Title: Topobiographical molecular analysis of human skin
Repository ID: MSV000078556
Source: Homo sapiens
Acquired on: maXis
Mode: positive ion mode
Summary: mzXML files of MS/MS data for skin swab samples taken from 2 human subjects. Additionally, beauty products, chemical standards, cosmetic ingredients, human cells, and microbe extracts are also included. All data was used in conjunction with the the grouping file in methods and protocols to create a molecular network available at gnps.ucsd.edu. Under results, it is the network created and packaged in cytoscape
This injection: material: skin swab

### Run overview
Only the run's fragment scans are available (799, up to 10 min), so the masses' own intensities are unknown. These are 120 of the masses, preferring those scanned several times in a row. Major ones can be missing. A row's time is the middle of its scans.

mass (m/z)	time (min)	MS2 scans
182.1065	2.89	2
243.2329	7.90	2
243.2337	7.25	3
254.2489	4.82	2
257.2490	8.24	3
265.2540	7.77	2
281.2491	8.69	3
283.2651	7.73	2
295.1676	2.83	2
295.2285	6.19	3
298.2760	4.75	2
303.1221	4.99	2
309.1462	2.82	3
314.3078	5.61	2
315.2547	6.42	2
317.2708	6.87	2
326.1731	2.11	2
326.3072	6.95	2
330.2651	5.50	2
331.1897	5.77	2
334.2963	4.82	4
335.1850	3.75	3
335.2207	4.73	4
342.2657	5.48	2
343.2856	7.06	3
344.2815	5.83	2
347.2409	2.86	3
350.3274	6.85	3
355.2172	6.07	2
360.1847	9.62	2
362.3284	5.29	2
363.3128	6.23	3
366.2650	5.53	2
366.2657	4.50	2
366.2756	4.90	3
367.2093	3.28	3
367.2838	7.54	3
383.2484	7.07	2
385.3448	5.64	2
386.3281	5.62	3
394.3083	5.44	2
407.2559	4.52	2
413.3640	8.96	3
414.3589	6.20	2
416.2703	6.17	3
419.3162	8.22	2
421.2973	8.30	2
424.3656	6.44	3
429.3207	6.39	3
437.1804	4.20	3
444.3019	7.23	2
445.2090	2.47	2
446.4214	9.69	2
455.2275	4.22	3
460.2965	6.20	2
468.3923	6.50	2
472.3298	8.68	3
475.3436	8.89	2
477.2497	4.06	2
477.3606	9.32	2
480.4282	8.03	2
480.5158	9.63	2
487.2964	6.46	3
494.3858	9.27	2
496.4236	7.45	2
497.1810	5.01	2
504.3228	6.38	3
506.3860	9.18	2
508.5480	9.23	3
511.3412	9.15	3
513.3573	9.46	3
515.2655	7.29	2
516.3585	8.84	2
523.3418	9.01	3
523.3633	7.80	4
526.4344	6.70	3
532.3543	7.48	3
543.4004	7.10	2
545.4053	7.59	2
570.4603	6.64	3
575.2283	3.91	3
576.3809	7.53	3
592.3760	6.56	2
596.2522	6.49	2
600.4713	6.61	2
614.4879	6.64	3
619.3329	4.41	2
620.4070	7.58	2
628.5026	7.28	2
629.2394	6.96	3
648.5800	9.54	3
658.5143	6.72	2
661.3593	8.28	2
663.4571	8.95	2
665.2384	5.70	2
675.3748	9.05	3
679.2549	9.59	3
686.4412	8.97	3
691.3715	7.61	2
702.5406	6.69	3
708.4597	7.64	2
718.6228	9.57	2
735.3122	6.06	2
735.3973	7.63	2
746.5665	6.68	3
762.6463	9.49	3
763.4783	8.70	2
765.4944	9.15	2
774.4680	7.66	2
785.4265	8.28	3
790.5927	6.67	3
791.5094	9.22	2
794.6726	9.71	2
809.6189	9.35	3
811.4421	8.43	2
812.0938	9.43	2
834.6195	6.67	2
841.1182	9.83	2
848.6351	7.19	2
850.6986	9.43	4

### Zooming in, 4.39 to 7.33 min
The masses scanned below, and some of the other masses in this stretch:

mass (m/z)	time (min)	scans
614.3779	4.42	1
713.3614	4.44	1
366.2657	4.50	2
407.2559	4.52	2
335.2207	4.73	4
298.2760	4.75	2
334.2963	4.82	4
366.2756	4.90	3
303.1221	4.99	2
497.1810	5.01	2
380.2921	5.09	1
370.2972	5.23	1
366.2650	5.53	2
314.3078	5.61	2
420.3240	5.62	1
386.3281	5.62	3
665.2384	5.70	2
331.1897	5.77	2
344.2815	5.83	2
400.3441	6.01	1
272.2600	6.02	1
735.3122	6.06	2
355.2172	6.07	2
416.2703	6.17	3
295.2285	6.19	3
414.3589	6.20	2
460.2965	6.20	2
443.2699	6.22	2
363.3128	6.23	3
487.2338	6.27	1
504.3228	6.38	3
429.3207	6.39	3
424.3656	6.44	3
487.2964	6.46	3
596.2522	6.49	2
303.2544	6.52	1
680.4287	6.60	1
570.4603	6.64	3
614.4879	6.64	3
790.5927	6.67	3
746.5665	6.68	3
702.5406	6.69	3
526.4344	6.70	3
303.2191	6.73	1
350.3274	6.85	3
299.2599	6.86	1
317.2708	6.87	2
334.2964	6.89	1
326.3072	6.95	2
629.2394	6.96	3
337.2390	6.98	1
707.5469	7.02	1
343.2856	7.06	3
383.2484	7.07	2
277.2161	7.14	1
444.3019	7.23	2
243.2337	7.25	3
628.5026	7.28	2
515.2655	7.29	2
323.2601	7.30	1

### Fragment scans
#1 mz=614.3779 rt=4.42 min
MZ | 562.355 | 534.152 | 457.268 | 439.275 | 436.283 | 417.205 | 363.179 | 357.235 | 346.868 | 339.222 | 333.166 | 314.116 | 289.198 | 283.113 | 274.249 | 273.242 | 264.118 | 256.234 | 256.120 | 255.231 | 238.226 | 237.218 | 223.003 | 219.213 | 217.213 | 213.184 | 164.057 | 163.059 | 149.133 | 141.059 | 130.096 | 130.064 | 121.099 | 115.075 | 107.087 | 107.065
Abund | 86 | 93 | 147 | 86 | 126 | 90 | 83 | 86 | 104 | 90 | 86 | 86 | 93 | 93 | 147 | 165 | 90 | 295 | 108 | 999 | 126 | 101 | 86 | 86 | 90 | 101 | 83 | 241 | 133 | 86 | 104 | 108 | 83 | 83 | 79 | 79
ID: Tentative composition C28H56NO13+. Confidence 0.57.
Fragment ions:
- 115.075 = C6H11O2+
- 121.099 = C9H13+
- 149.133 = C11H17+
- 163.059 = C6H11O5+
- 213.184 = C13H25O2+
- 217.213 = C13H29O2+
- 237.218 = C16H29O+
- 255.231 = C16H31O2+
- 273.242 = C16H33O3+
- 289.198 = C15H29O5+
- 333.166 = C19H25O5+
- 436.283 = C21H42NO8+ (C7H14O5 lost)
Chance of each structure for C28H52O13 [M+NH4]+:
- 0.35 COC(=O)CCCCCCCCCCCCCCOC1OC(COC2OC(CO)C(O)C(O)C2O)C(O)C(O)C1O
- 0.09 O=C(O)CCCCCCCCCCCCCCCOC1OC(CO)C(O)C(O)C1OC1OC(CO)C(O)C(O)C1O
- 0.07 COC(=O)CCCCCCCCCCCCCCOC1OC(CO)C(OC2OC(CO)C(O)C(O)C2O)C(O)C1O
- 0.49 none of these

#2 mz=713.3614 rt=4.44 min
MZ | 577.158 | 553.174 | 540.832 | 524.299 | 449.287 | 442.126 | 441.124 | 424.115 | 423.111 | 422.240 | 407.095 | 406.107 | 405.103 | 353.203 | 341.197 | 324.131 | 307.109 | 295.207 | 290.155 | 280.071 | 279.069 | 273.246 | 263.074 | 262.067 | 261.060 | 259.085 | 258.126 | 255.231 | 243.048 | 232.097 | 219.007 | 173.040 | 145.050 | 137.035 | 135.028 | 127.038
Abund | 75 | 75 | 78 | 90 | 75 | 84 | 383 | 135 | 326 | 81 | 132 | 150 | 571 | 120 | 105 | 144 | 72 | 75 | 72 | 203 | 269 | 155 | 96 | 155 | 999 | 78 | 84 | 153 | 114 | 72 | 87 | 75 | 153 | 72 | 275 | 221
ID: Tentative composition C32H57O17+. Confidence 0.53.
Fragment ions:
- 127.038 = C6H7O3+
- 135.028 = C4H7O5+
- 145.050 = C6H9O4+
- 243.048 = C10H11O7+
- 255.231 = C16H31O2+
- 261.060 = C10H13O8+
- 263.074 = C10H15O8+
- 279.069 = C10H15O9+
- 307.109 = C23H15O+
- 341.197 = C18H29O6+
- 423.111 = C16H23O13+
- 441.124 = C16H25O14+

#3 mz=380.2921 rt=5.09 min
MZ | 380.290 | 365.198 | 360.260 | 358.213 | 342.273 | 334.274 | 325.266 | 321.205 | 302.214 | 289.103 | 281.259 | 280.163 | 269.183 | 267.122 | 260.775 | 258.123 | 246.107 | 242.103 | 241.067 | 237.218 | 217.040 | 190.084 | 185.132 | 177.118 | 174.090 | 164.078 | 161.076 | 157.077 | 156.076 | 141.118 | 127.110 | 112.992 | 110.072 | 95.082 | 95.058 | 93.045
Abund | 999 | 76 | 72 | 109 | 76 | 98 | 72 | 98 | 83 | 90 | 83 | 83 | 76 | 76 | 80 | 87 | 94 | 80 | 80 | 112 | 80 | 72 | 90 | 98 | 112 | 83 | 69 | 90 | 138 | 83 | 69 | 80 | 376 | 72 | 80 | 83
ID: Tentative composition C21H38N3O3+. This scan alone may not settle the call.

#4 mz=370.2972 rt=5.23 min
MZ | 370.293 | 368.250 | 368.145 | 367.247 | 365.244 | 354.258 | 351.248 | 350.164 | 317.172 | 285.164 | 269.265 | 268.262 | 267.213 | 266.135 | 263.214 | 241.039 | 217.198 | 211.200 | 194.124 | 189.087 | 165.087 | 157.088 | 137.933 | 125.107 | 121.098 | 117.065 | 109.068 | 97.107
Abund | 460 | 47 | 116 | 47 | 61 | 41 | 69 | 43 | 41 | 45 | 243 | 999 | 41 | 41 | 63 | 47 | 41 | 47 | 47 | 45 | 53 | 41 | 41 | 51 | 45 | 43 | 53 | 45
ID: Tentative composition C21H40NO4+. This scan alone may not settle the call. Confidence 0.62.
Fragment ions:
- 268.262 = C17H34NO+ (C4H6O3 lost)
- 354.258 = C20H36NO4+ (CH4 lost)
- 370.293 = C21H40NO4+ (precursor)

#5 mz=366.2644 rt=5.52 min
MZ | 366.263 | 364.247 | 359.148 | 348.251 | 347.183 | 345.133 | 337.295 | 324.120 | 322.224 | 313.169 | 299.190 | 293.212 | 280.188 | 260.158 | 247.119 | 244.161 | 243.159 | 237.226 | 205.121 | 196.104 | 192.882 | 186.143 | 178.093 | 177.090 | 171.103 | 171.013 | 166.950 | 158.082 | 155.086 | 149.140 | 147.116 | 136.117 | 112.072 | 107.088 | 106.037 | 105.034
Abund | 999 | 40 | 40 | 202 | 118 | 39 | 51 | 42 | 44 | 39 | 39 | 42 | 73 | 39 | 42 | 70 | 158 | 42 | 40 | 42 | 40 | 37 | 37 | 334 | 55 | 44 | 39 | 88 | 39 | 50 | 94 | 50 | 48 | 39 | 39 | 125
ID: Tentative composition C21H36NO4+.

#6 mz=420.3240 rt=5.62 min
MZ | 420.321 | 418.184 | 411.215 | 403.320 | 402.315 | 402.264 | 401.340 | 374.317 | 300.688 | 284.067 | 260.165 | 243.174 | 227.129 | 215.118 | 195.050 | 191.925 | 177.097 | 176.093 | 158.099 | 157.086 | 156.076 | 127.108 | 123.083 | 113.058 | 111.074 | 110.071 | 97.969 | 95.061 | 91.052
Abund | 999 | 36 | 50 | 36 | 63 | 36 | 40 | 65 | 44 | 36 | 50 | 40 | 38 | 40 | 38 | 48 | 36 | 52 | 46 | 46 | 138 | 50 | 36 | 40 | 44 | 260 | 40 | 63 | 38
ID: Likely formula C24H41N3O3 ([M+H]+, ion C24H42N3O3+). Confidence 0.81. Class: Carboxylic acids and derivatives.
Fragment ions:
- 91.052 = C7H7+
- 95.061 = C5H7N2+
- 110.071 = C5H8N3+
- 156.076 = C6H10N3O2+
- 157.086 = C8H13O3+
- 215.118 = C13H15N2O+
- 243.174 = C17H23O+ (C7H19N3O2 lost)
- 260.165 = C16H22NO2+ (C8H20N2O lost)
- 374.317 = C23H40N3O+ (CH2O2 lost)
- 420.321 = C24H42N3O3+ (precursor)

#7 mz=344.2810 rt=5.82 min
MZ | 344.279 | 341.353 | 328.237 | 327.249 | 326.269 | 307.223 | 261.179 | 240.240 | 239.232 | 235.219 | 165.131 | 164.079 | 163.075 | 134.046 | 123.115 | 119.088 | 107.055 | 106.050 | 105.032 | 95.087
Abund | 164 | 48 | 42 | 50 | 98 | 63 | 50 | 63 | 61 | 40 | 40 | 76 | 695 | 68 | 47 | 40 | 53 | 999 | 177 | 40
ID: Tentative composition C19H38NO4+. Confidence 0.90.
Fragment ions:
- 95.087 = C7H11+
- 105.032 = C7H5O+
- 106.050 = C3H8NO3+
- 123.115 = C9H15+
- 134.046 = C4H8NO4+
- 163.075 = C10H11O2+
- 326.269 = C19H36NO3+ (H2O lost)
- 327.249 = C19H35O4+ (NH3 lost)
- 344.279 = C19H38NO4+ (precursor)

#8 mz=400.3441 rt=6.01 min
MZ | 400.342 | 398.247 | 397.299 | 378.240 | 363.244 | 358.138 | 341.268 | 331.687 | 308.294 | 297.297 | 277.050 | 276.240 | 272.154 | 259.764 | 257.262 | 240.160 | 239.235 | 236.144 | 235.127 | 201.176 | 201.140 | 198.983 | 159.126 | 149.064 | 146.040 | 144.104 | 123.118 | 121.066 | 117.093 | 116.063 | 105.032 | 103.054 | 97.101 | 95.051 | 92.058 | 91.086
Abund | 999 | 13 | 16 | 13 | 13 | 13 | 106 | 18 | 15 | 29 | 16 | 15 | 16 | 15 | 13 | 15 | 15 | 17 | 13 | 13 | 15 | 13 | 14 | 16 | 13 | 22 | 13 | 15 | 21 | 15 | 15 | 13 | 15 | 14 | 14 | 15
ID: Tentative composition C23H46NO4+.

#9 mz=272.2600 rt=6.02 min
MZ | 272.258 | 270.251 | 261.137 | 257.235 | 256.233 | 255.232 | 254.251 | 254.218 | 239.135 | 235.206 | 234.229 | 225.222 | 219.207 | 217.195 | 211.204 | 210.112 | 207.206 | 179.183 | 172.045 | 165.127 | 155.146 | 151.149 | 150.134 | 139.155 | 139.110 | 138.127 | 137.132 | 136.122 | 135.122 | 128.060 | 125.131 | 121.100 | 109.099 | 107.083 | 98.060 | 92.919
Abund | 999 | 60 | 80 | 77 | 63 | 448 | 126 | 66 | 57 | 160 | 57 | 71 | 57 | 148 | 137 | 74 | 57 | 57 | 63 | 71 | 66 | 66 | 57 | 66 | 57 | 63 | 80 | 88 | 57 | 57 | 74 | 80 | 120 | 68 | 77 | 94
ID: Tentative composition C16H34NO2+.

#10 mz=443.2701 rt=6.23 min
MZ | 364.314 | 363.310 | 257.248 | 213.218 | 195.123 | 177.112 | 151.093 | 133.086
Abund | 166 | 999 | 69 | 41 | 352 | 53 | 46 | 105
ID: Likely CCCCCCCCCCCCOCCOCCOCCOCCOS(=O)(=O)O or a close isomer (C20H42O8S, [M+H]+). Confidence 0.73.
Fragment ions:
- 133.086 = C6H13O3+
- 177.112 = C8H17O4+
- 195.123 = C8H19O5+
- 213.218 = C14H29O+
- 257.248 = C16H33O2+ (C4H10O6S lost)
- 363.310 = C20H43O5+ (SO3 lost)

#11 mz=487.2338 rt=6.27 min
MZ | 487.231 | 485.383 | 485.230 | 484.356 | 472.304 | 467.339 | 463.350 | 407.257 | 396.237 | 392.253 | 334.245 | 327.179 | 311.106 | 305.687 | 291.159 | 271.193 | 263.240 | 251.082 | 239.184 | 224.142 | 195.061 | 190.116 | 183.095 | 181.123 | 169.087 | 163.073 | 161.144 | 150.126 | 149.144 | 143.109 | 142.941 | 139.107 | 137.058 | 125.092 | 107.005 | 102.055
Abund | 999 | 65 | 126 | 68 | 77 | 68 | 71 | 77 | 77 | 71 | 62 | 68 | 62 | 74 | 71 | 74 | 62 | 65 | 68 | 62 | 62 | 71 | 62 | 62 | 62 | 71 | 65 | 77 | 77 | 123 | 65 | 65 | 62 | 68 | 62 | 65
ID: Appears at about the same time as scan 10, and together they fit one molecule, C20H42O8S, as [M+H]+ there and [M+2Na-H]+ here. Without that clue: Tentative composition C25H36NaO8+. This ion alone may not settle the call.

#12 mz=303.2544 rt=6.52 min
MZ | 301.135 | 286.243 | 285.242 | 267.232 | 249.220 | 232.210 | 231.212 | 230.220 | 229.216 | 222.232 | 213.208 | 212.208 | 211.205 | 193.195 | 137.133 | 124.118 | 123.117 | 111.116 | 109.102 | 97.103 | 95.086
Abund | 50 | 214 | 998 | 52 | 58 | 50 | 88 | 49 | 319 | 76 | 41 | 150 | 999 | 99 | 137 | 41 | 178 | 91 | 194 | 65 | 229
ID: Tentatively the lipid MG 14:0 (C17H34O4, [M+H]+). Confidence 0.53.
Fragment ions:
- 95.086 = C7H11+
- 109.102 = C8H13+
- 111.116 = C8H15+ (C9H20O4 lost)
- 123.117 = C9H15+
- 137.133 = C10H17+
- 193.195 = C14H25+
- 211.205 = C14H27O+ (C3H8O3 lost)
- 229.216 = C14H29O2+ (C3H6O2 lost)
- 231.212 = C17H27+
- 249.220 = C17H29O+ (3 H2O lost)
- 267.232 = C17H31O2+ (2 H2O lost)
- 285.242 = C17H33O3+ (H2O lost)

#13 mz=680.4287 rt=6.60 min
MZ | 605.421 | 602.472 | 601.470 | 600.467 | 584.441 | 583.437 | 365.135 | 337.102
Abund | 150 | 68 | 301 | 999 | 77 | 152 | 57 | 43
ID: Tentative composition C30H66NO13S+. This ion alone may not settle the call.

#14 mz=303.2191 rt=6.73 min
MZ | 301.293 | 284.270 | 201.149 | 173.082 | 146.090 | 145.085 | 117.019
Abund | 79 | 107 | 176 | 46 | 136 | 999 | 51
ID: [M+H]+ of C16H30O5; best candidate, uncertain: dibutyl 2-butoxybutanedioate, CCCCOC(=O)CC(OCCCC)C(=O)OCCCC. This scan alone may not settle the call. Confidence 0.57.
Fragment ions:
- 117.019 = C4H5O4+ (C12H26O lost)
- 145.085 = C7H13O3+ (C9H18O2 lost)
- 201.149 = C11H21O3+ (C5H10O2 lost)
Chance of each structure for C16H30O5 [M+H]+:
- 0.57 dibutyl 2-butoxybutanedioate, CCCCOC(=O)CC(OCCCC)C(=O)OCCCC
- 0.43 none of these

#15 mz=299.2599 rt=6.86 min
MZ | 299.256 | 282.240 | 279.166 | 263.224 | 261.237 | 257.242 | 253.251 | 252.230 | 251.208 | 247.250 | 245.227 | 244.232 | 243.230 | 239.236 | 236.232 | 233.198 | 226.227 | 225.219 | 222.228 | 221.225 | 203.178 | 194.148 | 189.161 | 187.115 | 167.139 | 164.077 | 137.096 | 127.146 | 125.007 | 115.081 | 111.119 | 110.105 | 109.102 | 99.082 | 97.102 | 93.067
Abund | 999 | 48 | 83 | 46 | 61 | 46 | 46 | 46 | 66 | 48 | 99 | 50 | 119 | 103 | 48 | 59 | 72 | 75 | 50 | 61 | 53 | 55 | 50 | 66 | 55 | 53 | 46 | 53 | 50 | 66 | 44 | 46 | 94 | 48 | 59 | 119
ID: Tentative composition C18H35O3+.

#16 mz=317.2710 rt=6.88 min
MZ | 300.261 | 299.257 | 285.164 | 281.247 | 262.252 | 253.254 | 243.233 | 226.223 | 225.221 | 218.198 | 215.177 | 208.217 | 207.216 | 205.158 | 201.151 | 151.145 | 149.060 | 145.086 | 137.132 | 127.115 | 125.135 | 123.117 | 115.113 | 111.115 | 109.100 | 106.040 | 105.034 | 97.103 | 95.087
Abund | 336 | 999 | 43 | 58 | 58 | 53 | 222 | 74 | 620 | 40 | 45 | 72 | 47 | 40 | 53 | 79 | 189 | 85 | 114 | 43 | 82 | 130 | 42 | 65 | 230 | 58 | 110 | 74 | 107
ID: Likely the lipid MG 15:0 (C18H36O4, [M+H]+). Confidence 0.77.
Fragment ions:
- 95.087 = C7H11+
- 109.100 = C8H13+
- 111.115 = C8H15+
- 123.117 = C9H15+
- 137.132 = C10H17+
- 145.086 = C7H13O3+ (C11H24O lost)
- 215.177 = C16H23+
- 225.221 = C15H29O+ (C3H8O3 lost)
- 243.233 = C15H31O2+ (C3H6O2 lost)
- 253.254 = C17H33O+ (CH2O2 + H2O lost)
- 281.247 = C18H33O2+ (2 H2O lost)
- 299.257 = C18H35O3+ (H2O lost)

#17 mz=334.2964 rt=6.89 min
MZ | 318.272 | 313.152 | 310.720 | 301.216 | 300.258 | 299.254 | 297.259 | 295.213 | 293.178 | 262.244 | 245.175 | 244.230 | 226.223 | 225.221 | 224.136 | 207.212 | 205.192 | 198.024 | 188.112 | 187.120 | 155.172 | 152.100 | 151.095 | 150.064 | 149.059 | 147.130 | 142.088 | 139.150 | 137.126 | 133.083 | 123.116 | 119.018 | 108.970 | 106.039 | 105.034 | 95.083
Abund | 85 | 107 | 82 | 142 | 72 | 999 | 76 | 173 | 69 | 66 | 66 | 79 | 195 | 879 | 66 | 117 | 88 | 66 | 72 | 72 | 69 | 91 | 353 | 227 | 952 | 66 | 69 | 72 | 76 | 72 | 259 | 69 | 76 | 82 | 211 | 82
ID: Elutes with scan 16, and the two masses fit one molecule, C18H36O4, as [M+H]+ there and [M+NH4]+ here. Tentatively the lipid MG 15:0 (C18H36O4, [M+NH4]+). This scan alone may not settle the call. Confidence 0.68.
Fragment ions:
- 123.116 = C9H15+
- 151.095 = C6H15O4+ (C12H25N lost)
- 205.192 = C15H25+
- 207.212 = C15H27+
- 225.221 = C15H29O+
- 299.254 = C18H35O3+ (H2O + NH3 lost)

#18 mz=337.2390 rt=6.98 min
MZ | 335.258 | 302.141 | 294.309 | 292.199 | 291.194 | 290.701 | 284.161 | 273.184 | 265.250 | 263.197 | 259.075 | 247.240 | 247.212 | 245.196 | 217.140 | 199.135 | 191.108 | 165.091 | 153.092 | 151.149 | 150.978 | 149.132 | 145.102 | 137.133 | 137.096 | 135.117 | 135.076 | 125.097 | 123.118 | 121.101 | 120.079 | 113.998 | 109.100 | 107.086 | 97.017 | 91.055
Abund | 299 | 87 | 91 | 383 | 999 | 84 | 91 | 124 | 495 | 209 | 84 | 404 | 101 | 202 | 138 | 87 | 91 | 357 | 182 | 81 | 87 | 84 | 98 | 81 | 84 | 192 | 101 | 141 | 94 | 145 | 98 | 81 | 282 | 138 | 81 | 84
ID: Tentative composition C20H33O4+. Confidence 0.79.
Fragment ions:
- 91.055 = C7H7+
- 107.086 = C8H11+
- 109.100 = C8H13+
- 121.101 = C9H13+
- 125.097 = C8H13O+
- 135.117 = C10H15+
- 137.096 = C9H13O+
- 137.133 = C10H17+
- 145.102 = C11H13+ (C9H20O4 lost)
- 149.132 = C11H17+ (C9H16O4 lost)
- 151.149 = C11H19+ (C9H14O4 lost)
- 153.092 = C9H13O2+ (C11H20O2 lost)
- 165.091 = C10H13O2+ (C10H20O2 lost)
- 217.140 = C11H21O4+ (C9H12 lost)
- 247.240 = C18H31+ (C2H2O4 lost)
- 263.197 = C17H27O2+ (C3H6O2 lost)
- 265.250 = C18H33O+ (C2O3 lost)
- 273.184 = C18H25O2+
- 291.194 = C18H27O3+ (C2H6O lost)

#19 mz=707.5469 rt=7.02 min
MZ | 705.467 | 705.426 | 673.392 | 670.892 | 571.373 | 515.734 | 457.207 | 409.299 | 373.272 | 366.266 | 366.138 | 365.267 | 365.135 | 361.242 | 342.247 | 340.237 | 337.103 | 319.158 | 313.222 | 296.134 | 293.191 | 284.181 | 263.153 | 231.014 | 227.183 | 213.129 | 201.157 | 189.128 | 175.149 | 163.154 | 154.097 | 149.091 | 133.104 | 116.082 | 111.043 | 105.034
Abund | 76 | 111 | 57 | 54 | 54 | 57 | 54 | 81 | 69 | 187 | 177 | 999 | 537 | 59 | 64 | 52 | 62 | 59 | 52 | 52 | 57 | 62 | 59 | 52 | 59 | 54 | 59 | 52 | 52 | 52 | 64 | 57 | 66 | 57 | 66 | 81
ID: Composition C40H76NaO8+; not identified further. This ion alone may not settle the call.

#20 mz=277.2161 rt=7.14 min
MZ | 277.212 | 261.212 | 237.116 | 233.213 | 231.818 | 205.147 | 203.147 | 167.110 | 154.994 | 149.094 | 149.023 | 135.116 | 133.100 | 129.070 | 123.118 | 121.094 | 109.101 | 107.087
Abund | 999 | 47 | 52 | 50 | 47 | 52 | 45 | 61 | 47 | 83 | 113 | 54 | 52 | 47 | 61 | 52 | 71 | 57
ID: Tentative composition C18H29O2+. This scan alone may not settle the call.

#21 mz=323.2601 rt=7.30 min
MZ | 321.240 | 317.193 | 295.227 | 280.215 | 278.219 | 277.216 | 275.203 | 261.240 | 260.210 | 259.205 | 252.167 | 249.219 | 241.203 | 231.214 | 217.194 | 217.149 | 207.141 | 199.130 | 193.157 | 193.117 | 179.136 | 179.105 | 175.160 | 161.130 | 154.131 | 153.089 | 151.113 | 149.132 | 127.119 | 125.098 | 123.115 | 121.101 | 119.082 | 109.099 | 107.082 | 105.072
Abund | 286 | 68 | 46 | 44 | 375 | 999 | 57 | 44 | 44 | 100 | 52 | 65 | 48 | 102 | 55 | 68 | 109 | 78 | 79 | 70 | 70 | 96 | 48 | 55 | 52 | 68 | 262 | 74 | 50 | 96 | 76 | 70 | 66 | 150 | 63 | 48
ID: Tentative composition C20H35O3+. Confidence 0.57.
Fragment ions:
- 109.099 = C8H13+
- 121.101 = C9H13+
- 123.115 = C9H15+
- 149.132 = C11H17+ (C9H18O3 lost)
- 151.113 = C10H15O+ (C10H20O2 lost)
- 153.089 = C9H13O2+ (C11H22O lost)
- 161.130 = C12H17+ (C8H18O3 lost)
- 179.105 = C11H15O2+ (C9H20O lost)
- 193.157 = C13H21O+ (C7H14O2 lost)
- 199.130 = C11H19O3+ (C9H16 lost)
- 217.194 = C16H25+ (C4H10O3 lost)
- 249.219 = C17H29O+ (C3H6O2 lost)
- 259.205 = C18H27O+
- 277.216 = C18H29O2+ (C2H6O lost)
- 295.227 = C18H31O3+ (C2H4 lost)

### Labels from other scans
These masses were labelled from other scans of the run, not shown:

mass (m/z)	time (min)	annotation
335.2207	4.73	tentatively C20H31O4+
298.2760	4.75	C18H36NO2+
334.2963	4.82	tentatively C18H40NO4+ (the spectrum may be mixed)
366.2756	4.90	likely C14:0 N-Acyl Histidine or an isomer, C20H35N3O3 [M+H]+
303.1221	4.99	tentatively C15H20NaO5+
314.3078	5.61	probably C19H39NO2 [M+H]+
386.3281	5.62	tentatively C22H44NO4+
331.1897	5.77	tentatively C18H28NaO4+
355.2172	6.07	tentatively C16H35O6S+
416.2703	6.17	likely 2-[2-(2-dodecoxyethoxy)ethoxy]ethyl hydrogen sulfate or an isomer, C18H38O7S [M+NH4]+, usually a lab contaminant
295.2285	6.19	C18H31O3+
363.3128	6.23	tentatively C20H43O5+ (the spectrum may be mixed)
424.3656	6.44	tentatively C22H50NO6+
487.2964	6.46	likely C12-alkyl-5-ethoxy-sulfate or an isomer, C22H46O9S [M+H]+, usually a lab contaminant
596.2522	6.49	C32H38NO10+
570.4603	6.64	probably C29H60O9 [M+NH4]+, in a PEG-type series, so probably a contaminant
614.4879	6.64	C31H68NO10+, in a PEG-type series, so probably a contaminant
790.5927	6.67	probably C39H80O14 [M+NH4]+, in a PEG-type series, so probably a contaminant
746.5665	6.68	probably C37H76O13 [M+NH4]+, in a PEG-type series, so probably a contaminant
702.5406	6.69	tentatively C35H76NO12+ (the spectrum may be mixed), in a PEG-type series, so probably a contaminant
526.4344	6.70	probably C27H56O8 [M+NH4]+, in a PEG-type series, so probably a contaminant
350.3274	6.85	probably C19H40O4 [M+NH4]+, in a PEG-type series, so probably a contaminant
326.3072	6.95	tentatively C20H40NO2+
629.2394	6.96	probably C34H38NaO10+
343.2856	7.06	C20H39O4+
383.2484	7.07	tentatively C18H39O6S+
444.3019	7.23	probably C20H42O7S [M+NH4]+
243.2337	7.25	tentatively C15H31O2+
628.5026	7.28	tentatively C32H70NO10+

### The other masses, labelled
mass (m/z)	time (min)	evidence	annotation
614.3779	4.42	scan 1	tentatively C28H56NO13+
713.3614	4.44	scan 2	tentatively C32H57O17+
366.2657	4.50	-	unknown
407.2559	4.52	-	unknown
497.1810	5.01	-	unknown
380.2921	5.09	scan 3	tentatively C21H38N3O3+
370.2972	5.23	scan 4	tentatively C21H40NO4+
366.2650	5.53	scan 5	tentatively C21H36NO4+
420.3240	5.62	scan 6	probably C24H41N3O3 [M+H]+
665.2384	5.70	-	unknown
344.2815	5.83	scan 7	tentatively C19H38NO4+
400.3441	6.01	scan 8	tentatively C23H46NO4+
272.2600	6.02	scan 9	tentatively C16H34NO2+
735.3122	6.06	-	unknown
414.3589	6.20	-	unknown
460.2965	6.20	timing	probably [M+NH4]+ of the molecule that gives 443.2699 (likely CCCCCCCCCCCCOCCOCCOCCOCCOS(=O)(=O)O or an isomer), usually a lab contaminant
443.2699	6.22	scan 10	likely CCCCCCCCCCCCOCCOCCOCCOCCOS(=O)(=O)O or an isomer, C20H42O8S [M+H]+, usually a lab contaminant
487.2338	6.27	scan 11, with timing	tentatively C25H36NaO8+, though it may just be [M+2Na-H]+ of the molecule that gives 443.2699 (likely CCCCCCCCCCCCOCCOCCOCCOCCOS(=O)(=O)O or an isomer), usually a lab contaminant
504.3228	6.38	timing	probably [M+NH4]+ of the molecule that gives 487.2964 (likely C12-alkyl-5-ethoxy-sulfate or an isomer), usually a lab contaminant
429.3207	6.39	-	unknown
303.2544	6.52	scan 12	tentatively MG 14:0, C17H34O4 [M+H]+
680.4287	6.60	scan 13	tentatively C30H66NO13S+, in a PEG-type series, so probably a contaminant
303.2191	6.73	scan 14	tentatively dibutyl 2-butoxybutanedioate, C16H30O5 [M+H]+, usually a lab contaminant
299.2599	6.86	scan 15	tentatively C18H35O3+
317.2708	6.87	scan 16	likely MG 15:0, C18H36O4 [M+H]+
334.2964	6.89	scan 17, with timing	probably [M+NH4]+ of the molecule that gives 317.2708 (likely MG 15:0)
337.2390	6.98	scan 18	tentatively C20H33O4+
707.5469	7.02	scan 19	probably C40H76NaO8+
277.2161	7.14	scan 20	tentatively C18H29O2+
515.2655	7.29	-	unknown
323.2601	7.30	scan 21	tentatively C20H35O3+

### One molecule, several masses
- At 6.22 min, 2 masses probably come from one molecule, likely CCCCCCCCCCCCOCCOCCOCCOCCOS(=O)(=O)O or an isomer (C20H42O8S), usually a lab contaminant: 443.2699 [M+H]+ and 460.2965 [M+NH4]+.
- At 6.46 min, 2 masses probably come from one molecule, likely C12-alkyl-5-ethoxy-sulfate or an isomer (C22H46O9S), usually a lab contaminant: 487.2964 [M+H]+ and 504.3228 [M+NH4]+.
- At 6.87 min, 2 masses probably come from one molecule, likely MG 15:0 (C18H36O4): 317.2708 [M+H]+ and 334.2964 [M+NH4]+.